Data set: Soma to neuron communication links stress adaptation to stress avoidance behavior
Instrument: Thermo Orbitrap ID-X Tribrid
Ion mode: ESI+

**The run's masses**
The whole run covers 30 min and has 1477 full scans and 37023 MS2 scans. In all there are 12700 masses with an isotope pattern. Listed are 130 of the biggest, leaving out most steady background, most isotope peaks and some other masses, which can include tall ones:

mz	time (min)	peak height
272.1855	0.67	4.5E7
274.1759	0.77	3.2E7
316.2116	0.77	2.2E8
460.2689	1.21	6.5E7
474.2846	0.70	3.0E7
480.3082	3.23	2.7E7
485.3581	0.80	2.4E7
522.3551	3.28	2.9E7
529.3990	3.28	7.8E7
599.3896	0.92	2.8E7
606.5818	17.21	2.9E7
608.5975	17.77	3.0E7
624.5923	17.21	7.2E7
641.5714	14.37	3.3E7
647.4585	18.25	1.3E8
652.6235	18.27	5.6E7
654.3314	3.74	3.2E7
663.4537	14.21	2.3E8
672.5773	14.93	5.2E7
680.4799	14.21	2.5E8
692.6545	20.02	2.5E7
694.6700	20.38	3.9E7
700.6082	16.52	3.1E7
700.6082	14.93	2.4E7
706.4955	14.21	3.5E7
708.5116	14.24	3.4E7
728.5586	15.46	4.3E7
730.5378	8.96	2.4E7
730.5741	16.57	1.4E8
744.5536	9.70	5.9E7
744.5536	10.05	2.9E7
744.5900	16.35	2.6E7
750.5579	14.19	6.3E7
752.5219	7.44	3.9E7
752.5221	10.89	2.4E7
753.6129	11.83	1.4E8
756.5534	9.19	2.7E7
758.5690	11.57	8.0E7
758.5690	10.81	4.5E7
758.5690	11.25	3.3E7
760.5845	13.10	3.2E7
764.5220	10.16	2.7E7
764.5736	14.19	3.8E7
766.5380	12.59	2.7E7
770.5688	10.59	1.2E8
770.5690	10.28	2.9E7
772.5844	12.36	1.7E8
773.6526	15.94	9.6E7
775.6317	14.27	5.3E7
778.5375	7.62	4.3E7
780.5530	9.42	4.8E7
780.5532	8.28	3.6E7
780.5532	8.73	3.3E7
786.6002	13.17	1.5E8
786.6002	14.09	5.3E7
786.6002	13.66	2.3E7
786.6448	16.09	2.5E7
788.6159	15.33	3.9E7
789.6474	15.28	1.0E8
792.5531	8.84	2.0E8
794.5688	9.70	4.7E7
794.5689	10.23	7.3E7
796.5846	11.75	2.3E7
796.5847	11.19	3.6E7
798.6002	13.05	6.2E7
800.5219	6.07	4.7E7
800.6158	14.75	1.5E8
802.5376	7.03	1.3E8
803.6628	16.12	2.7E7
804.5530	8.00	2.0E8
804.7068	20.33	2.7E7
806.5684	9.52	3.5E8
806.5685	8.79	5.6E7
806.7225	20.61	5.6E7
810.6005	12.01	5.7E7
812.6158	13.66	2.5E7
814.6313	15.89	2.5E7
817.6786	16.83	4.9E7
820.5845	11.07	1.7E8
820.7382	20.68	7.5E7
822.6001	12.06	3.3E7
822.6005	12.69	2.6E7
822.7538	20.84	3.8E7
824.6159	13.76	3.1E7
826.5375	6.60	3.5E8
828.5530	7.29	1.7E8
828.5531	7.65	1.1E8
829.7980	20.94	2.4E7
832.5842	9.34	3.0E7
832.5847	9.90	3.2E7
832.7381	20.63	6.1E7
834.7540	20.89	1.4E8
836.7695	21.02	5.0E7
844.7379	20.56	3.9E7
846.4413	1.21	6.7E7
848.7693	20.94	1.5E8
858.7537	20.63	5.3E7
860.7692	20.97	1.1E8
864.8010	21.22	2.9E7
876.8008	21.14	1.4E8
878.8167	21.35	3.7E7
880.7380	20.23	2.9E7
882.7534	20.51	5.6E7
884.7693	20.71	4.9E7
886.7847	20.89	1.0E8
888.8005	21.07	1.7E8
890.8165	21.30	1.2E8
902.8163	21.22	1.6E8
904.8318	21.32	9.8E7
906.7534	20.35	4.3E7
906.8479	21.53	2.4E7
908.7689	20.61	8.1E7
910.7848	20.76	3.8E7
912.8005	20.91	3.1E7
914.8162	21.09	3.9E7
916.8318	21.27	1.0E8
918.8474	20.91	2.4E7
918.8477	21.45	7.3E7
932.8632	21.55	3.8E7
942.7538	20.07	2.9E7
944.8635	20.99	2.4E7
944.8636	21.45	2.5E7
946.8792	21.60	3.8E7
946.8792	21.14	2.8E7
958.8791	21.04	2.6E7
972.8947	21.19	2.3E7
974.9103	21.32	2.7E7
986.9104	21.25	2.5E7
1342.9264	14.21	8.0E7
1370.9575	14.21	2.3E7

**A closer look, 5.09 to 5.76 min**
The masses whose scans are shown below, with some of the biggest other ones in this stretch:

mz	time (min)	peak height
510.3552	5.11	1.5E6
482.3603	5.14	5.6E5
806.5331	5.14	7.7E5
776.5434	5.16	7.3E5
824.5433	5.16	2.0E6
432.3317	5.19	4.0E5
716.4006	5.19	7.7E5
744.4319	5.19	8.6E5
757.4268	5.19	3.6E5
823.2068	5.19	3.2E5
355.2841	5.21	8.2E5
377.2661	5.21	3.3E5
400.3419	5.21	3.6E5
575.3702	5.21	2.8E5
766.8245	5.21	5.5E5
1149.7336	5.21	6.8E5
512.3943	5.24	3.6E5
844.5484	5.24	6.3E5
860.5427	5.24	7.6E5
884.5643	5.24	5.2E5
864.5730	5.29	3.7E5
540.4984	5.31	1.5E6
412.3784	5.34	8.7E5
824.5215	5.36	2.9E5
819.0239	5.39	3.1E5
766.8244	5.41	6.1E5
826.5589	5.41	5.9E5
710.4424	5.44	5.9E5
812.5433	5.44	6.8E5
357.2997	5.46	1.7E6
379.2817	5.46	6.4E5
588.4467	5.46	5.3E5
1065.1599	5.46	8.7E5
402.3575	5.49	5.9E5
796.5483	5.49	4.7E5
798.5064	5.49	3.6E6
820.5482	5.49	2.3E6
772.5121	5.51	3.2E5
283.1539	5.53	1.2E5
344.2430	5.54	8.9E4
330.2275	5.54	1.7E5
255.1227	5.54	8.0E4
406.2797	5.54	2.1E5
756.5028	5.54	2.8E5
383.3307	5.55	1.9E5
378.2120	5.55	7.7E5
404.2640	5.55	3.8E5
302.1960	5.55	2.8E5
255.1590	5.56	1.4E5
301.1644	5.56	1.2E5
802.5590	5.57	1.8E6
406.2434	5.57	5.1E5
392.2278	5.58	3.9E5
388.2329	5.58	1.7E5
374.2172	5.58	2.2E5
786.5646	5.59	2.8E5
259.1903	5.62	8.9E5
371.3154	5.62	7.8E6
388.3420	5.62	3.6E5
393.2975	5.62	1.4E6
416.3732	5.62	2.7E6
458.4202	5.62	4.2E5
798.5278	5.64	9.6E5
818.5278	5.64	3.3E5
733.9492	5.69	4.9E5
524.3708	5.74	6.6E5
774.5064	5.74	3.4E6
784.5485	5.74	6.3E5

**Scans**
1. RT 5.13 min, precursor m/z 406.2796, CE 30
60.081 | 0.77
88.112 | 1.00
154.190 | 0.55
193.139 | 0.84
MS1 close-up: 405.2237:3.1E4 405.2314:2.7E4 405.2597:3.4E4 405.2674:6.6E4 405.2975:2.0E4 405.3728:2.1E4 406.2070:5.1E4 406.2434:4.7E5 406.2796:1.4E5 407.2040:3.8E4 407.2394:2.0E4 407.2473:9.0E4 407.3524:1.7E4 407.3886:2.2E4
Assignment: Tentative composition C20H40NO7+. This scan alone may not settle the call. The spectrum may be mixed.
Peak assignments:
88.112 C5H14N+
60.081 C3H10N+

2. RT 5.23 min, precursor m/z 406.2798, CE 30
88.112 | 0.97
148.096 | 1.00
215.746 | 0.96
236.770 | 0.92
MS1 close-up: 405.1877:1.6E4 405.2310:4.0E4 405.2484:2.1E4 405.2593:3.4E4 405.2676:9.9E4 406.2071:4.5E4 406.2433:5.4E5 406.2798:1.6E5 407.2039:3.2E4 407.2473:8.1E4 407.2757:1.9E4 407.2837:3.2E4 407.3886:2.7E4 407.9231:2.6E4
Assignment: Tentative composition C20H40NO7+. This scan alone may not settle the call. The spectrum may be mixed.
Peak assignments:
148.096 C6H14NO3+
88.112 C5H14N+

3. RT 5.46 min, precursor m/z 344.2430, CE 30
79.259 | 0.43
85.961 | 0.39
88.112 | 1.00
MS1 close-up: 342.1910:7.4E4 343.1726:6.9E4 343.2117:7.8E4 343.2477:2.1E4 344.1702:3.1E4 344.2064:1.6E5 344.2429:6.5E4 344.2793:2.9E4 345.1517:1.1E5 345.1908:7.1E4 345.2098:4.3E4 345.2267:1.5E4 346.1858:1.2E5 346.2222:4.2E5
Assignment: Tentative composition C18H34NO5+. This scan alone may not settle the call. The spectrum may be mixed.
Peak assignments:
88.112 C5H14N+

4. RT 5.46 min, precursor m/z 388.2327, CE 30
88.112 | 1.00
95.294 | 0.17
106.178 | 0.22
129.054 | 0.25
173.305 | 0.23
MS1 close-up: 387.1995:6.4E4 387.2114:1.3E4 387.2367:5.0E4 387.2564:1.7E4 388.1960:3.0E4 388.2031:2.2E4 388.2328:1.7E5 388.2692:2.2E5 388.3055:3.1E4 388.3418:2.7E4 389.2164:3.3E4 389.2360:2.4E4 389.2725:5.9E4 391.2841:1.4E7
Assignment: Tentative composition C19H34NO7+. This scan alone may not settle the call. The spectrum may be mixed.
Peak assignments:
129.054 C6H9O3+
88.112 C5H14N+

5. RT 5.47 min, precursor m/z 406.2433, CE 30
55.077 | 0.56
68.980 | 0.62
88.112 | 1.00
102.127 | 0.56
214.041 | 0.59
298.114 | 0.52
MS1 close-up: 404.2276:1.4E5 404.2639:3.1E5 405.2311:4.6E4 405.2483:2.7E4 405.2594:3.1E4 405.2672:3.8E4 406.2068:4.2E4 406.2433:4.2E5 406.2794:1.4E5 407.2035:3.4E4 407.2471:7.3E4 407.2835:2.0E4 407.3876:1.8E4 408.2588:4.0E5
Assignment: Tentative composition C19H36NO8+. This scan alone may not settle the call.

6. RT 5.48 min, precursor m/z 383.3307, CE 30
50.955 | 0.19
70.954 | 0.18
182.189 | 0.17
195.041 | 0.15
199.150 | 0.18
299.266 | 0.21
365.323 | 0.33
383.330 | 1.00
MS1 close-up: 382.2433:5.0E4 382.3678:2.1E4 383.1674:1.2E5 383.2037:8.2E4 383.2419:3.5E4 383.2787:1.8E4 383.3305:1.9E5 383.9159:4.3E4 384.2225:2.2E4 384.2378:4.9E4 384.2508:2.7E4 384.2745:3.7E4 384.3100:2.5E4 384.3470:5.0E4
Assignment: The ion is C27H43O+. This scan alone may not settle the call. The spectrum may be mixed.

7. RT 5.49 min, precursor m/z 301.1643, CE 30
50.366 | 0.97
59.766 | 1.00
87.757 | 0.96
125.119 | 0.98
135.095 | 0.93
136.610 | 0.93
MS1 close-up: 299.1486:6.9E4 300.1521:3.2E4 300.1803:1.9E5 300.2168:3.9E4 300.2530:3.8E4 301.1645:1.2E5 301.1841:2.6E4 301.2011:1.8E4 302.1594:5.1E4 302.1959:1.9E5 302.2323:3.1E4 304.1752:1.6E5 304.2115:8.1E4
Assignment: The ion is C15H25O6+. This ion alone may not settle the call. Some main peaks are unassigned, so the spectrum may be mixed.

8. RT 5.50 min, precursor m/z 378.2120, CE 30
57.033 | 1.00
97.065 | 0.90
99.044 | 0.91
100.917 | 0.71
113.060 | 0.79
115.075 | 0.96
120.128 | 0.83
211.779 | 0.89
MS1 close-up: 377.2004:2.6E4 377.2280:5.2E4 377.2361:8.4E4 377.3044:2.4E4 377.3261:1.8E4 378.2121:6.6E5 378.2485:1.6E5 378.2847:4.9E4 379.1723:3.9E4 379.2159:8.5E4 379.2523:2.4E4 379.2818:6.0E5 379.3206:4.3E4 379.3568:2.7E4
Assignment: Ion C17H32NO8+, likely [M+NH4]+ of C17H28O8; structure open. This scan alone may not settle the call.
Peak assignments:
115.075 C6H11O2+
113.060 C6H9O2+
99.044 C5H7O2+
97.065 C6H9O+
57.033 C3H5O+
Chance of each structure for C17H28O8 [M+NH4]+:
C(OCC(COCC1CO1)(COCC1CO1)COCC1CO1)C1CO1: 0.34
CCC(=O)OCC(COC(=O)CC)(COC(=O)CC)COC(=O)CC: 0.05
other: 0.61

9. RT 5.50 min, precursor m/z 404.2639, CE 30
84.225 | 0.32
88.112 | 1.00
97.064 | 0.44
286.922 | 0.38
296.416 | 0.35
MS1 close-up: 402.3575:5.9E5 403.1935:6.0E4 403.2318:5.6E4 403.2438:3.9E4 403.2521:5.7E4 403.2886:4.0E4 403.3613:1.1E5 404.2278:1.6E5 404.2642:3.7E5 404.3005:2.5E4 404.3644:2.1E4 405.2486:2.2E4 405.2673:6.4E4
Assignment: Tentative composition C20H38NO7+. This scan alone may not settle the call.
Peak assignments:
97.064 C6H9O+
88.112 C5H14N+

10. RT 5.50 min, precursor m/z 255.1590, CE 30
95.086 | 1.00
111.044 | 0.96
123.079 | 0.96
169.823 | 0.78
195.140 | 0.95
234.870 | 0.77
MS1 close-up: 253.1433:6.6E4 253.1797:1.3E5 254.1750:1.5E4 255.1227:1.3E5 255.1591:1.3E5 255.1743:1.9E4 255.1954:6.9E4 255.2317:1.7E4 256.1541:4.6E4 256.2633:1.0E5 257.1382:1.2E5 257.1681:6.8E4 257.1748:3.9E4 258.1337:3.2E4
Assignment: Tentative composition C14H23O4+. This scan alone may not settle the call. The spectrum may be mixed.
Peak assignments:
123.079 C8H11O+
111.044 C6H7O2+
95.086 C7H11+

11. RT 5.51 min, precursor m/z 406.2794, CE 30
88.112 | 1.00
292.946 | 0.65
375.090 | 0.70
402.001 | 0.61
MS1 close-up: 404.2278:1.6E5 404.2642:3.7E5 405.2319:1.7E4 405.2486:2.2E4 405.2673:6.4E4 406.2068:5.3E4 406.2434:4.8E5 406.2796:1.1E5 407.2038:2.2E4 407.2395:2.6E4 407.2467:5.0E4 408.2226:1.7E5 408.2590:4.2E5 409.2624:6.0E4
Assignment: Tentative composition C20H40NO7+. This ion alone may not settle the call. Some main peaks are unassigned, so the spectrum may be mixed. The spectrum may be mixed.

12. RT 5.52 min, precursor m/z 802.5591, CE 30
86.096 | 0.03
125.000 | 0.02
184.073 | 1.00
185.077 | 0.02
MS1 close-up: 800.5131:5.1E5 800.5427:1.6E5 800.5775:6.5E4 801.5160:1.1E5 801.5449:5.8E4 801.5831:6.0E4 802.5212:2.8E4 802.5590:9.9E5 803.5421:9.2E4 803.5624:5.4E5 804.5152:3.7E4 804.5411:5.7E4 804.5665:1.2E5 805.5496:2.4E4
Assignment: Tentative composition C43H81NO10P+.
Peak assignments:
184.073 C5H15NO4P+

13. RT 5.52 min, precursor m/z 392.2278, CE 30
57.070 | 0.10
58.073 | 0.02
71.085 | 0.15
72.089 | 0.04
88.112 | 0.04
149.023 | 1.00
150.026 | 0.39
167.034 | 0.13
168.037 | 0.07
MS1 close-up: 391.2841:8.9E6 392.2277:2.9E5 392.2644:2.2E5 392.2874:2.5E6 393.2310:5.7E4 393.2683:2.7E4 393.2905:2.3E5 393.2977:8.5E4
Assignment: Tentative composition C18H34NO8+. This ion alone may not settle the call. The spectrum may be mixed.
Peak assignments:
167.034 C8H7O4+
149.023 C8H5O3+
88.112 C5H14N+
71.085 C5H11+
57.070 C4H9+

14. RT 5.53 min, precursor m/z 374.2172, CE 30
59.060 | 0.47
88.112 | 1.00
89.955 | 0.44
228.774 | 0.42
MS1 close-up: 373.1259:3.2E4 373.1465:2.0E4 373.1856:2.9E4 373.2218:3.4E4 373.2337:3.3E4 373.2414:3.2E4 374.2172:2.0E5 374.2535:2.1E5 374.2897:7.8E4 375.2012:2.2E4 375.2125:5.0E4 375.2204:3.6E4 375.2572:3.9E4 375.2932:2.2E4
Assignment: Tentative composition C18H32NO7+. This scan alone may not settle the call. Some main peaks are unassigned, so the spectrum may be mixed. The spectrum may be mixed.

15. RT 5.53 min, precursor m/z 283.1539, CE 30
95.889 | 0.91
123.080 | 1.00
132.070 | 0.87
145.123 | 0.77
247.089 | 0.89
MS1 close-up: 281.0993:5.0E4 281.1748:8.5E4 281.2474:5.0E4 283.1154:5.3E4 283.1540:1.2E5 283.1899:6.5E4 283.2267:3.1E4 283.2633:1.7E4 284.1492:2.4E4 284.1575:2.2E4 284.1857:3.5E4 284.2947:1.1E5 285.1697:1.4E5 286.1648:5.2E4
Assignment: Tentative composition C15H23O5+. This ion alone may not settle the call. The spectrum may be mixed.

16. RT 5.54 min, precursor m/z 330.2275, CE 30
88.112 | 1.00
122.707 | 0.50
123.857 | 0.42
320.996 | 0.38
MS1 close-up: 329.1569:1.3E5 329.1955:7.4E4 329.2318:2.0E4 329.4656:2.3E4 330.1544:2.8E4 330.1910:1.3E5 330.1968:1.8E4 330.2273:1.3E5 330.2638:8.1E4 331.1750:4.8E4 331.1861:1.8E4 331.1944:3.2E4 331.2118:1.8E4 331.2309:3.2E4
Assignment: Tentative composition C17H32NO5+. Some main peaks are unassigned, so the spectrum may be mixed. The spectrum may be mixed.

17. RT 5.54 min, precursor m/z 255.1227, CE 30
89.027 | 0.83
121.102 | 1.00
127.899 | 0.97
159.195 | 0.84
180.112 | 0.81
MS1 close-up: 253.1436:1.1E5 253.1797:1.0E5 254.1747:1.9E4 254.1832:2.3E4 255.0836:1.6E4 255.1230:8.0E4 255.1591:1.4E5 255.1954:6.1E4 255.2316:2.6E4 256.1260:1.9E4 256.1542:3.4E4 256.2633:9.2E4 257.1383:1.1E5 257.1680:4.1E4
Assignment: Tentative composition C13H19O5+. This scan alone may not settle the call. Some main peaks are unassigned, so the spectrum may be mixed. The spectrum may be mixed.

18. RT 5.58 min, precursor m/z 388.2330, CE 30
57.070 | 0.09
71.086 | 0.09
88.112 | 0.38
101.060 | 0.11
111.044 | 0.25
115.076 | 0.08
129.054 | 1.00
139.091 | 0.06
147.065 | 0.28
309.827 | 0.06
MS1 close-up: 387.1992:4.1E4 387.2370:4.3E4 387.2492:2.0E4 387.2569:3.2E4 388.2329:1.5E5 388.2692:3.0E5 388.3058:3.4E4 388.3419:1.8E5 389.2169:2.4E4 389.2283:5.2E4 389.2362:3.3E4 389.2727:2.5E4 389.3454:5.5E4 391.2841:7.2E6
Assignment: Tentative composition C19H34NO7+. The spectrum may be mixed.
Peak assignments:
147.065 C6H11O4+
129.054 C6H9O3+
115.076 C6H11O2+
111.044 C6H7O2+
101.060 C5H9O2+
88.112 C5H14N+
71.086 C5H11+
57.070 C4H9+

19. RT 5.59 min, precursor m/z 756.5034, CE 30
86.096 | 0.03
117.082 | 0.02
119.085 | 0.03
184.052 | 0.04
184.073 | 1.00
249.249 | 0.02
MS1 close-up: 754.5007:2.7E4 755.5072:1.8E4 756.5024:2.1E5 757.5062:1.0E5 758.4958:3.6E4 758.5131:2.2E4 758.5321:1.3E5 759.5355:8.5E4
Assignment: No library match. Tentative formulas, best first: C37H75NO12P+, score 0.37.

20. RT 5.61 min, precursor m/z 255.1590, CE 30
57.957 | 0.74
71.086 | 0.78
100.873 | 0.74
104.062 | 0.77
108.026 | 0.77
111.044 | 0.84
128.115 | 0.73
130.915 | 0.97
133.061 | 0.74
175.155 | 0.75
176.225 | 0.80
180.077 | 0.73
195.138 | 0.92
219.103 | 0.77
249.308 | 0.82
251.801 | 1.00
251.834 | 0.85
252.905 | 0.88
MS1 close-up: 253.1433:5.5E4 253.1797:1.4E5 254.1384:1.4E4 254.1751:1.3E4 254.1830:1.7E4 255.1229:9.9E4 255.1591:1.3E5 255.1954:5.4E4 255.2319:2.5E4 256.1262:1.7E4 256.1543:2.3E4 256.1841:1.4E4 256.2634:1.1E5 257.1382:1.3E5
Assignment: Tentative composition C14H23O4+. This scan alone may not settle the call. Some main peaks are unassigned, so the spectrum may be mixed. The spectrum may be mixed.

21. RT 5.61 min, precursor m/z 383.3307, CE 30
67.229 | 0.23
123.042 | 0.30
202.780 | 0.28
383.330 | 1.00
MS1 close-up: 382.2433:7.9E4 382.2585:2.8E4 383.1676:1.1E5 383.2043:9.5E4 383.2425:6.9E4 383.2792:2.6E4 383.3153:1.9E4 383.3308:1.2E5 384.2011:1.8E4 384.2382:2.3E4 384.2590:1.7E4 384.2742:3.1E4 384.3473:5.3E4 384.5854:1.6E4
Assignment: Tentative composition C27H43O+. This scan alone may not settle the call. The spectrum may be mixed.

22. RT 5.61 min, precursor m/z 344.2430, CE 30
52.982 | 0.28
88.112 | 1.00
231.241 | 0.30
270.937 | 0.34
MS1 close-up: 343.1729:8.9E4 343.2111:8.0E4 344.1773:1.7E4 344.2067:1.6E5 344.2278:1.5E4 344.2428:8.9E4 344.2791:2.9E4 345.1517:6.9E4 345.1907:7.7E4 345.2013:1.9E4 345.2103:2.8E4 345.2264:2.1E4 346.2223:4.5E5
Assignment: Tentative composition C18H34NO5+. This scan alone may not settle the call. The spectrum may be mixed.
Peak assignments:
88.112 C5H14N+

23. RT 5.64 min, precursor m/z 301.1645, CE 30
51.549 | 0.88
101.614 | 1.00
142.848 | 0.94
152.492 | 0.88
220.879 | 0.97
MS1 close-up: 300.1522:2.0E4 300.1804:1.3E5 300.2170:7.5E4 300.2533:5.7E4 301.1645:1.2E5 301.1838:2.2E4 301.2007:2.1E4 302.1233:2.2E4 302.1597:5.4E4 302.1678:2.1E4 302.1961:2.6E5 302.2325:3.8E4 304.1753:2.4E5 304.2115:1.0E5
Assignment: Tentative composition C15H25O6+. This ion alone may not settle the call. Some main peaks are unassigned, so the spectrum may be mixed.

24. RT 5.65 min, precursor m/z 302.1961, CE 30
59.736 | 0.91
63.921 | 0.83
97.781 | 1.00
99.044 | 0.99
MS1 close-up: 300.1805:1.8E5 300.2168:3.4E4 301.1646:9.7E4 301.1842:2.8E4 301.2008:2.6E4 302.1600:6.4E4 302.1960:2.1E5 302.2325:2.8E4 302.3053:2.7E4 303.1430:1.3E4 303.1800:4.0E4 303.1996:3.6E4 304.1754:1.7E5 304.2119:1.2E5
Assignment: The ion is C15H28NO5+. This scan alone may not settle the call. Some main peaks are unassigned, so the spectrum may be mixed.

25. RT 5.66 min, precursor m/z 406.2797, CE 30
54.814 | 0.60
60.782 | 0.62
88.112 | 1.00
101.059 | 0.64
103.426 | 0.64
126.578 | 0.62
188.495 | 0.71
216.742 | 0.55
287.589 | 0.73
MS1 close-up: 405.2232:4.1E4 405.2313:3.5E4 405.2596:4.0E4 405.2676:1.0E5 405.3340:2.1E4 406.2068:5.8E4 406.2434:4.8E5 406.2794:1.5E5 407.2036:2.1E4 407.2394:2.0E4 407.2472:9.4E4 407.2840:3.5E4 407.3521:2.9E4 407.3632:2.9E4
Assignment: Tentative composition C20H40NO7+. This ion alone may not settle the call. Some main peaks are unassigned, so the spectrum may be mixed. The spectrum may be mixed.

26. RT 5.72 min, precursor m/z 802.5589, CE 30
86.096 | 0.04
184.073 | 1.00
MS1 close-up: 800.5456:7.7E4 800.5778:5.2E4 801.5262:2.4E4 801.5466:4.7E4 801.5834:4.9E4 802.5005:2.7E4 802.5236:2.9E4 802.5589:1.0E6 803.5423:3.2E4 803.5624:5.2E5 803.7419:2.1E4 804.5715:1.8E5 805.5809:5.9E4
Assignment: Tentative composition C43H81NO10P+.
Peak assignments:
184.073 C5H15NO4P+

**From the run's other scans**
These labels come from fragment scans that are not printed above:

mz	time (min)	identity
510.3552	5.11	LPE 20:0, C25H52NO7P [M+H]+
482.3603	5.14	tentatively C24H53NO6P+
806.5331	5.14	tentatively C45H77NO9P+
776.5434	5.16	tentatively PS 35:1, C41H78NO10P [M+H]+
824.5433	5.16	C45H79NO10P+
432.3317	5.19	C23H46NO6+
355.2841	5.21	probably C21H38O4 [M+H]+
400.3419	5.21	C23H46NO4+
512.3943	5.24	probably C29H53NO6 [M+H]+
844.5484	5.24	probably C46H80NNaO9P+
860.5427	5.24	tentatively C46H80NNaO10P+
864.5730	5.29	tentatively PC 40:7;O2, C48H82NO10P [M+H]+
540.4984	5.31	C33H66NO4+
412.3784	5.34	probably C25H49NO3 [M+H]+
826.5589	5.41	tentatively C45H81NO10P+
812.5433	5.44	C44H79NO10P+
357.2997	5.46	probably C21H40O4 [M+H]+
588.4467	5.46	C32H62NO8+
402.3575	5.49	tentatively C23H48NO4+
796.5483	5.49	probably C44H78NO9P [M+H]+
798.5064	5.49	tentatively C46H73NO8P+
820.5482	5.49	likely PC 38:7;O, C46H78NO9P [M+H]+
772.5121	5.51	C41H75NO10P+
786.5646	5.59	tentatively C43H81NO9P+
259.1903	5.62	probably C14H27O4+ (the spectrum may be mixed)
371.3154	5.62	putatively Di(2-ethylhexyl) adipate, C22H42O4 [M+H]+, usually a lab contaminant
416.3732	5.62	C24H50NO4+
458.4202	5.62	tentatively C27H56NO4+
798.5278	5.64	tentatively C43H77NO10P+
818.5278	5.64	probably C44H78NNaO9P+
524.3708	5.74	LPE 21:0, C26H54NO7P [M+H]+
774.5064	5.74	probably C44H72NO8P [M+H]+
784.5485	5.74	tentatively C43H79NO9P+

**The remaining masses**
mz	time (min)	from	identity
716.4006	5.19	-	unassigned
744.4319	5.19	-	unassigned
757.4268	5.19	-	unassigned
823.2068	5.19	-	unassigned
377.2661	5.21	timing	probably [M+Na]+ of the molecule that gives 355.2841 (C21H38O4)
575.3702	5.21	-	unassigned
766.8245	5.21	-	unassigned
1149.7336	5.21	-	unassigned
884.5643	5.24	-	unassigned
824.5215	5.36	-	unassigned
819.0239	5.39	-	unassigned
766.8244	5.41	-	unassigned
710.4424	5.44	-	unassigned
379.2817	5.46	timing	probably [M+Na]+ of the molecule that gives 357.2997 (C21H40O4)
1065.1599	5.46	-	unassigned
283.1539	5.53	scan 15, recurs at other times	tentatively C15H23O5+ (the spectrum may be mixed) (perhaps background, or a peak's tail)
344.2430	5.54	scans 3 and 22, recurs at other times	tentatively C18H34NO5+ (the spectrum may be mixed) (perhaps background, or a peak's tail)
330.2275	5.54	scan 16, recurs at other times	tentatively C17H32NO5+ (the spectrum may be mixed) (perhaps background, or a peak's tail)
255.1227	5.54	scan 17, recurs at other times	tentatively C13H19O5+ (the spectrum may be mixed) (perhaps background, or a peak's tail)
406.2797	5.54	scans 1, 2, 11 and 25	tentatively C20H40NO7+ (the spectrum may be mixed)
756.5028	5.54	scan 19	unassigned
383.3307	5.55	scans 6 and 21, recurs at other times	probably C27H43O+ (the spectrum may be mixed) (perhaps background, or a peak's tail)
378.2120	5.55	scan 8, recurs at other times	probably C17H28O8 [M+NH4]+ (perhaps background, or a peak's tail)
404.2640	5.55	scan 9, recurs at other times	tentatively C20H38NO7+ (perhaps background, or a peak's tail)
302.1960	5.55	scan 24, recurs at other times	probably C15H28NO5+ (the spectrum may be mixed) (perhaps background, or a peak's tail)
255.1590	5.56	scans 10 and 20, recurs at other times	tentatively C14H23O4+ (the spectrum may be mixed) (perhaps background, or a peak's tail)
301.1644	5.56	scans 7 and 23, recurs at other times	probably C15H25O6+ (the spectrum may be mixed) (perhaps background, or a peak's tail)
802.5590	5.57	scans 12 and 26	tentatively C43H81NO10P+
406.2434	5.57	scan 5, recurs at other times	tentatively C19H36NO8+ (perhaps background, or a peak's tail)
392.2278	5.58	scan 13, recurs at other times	tentatively C18H34NO8+ (the spectrum may be mixed) (perhaps background, or a peak's tail)
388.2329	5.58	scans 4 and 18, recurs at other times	tentatively C19H34NO7+ (the spectrum may be mixed) (perhaps background, or a peak's tail)
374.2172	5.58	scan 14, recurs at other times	tentatively C18H32NO7+ (the spectrum may be mixed) (perhaps background, or a peak's tail)
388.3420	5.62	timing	probably [M+NH4]+ of the molecule that gives 371.3154 (putatively Di(2-ethylhexyl) adipate), usually a lab contaminant
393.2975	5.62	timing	probably [M+Na]+ of the molecule that gives 371.3154 (putatively Di(2-ethylhexyl) adipate), usually a lab contaminant
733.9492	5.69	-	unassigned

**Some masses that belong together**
- At 5.21 min, 2 masses probably come from one molecule, C21H38O4: 355.2841 [M+H]+ and 377.2661 [M+Na]+.
- At 5.46 min, 2 masses probably come from one molecule, C21H40O4: 357.2997 [M+H]+ and 379.2817 [M+Na]+.
- At 5.62 min, 3 masses probably come from one molecule, putatively Di(2-ethylhexyl) adipate (C22H42O4), usually a lab contaminant: 371.3154 [M+H]+, 393.2975 [M+Na]+ and 388.3420 [M+NH4]+.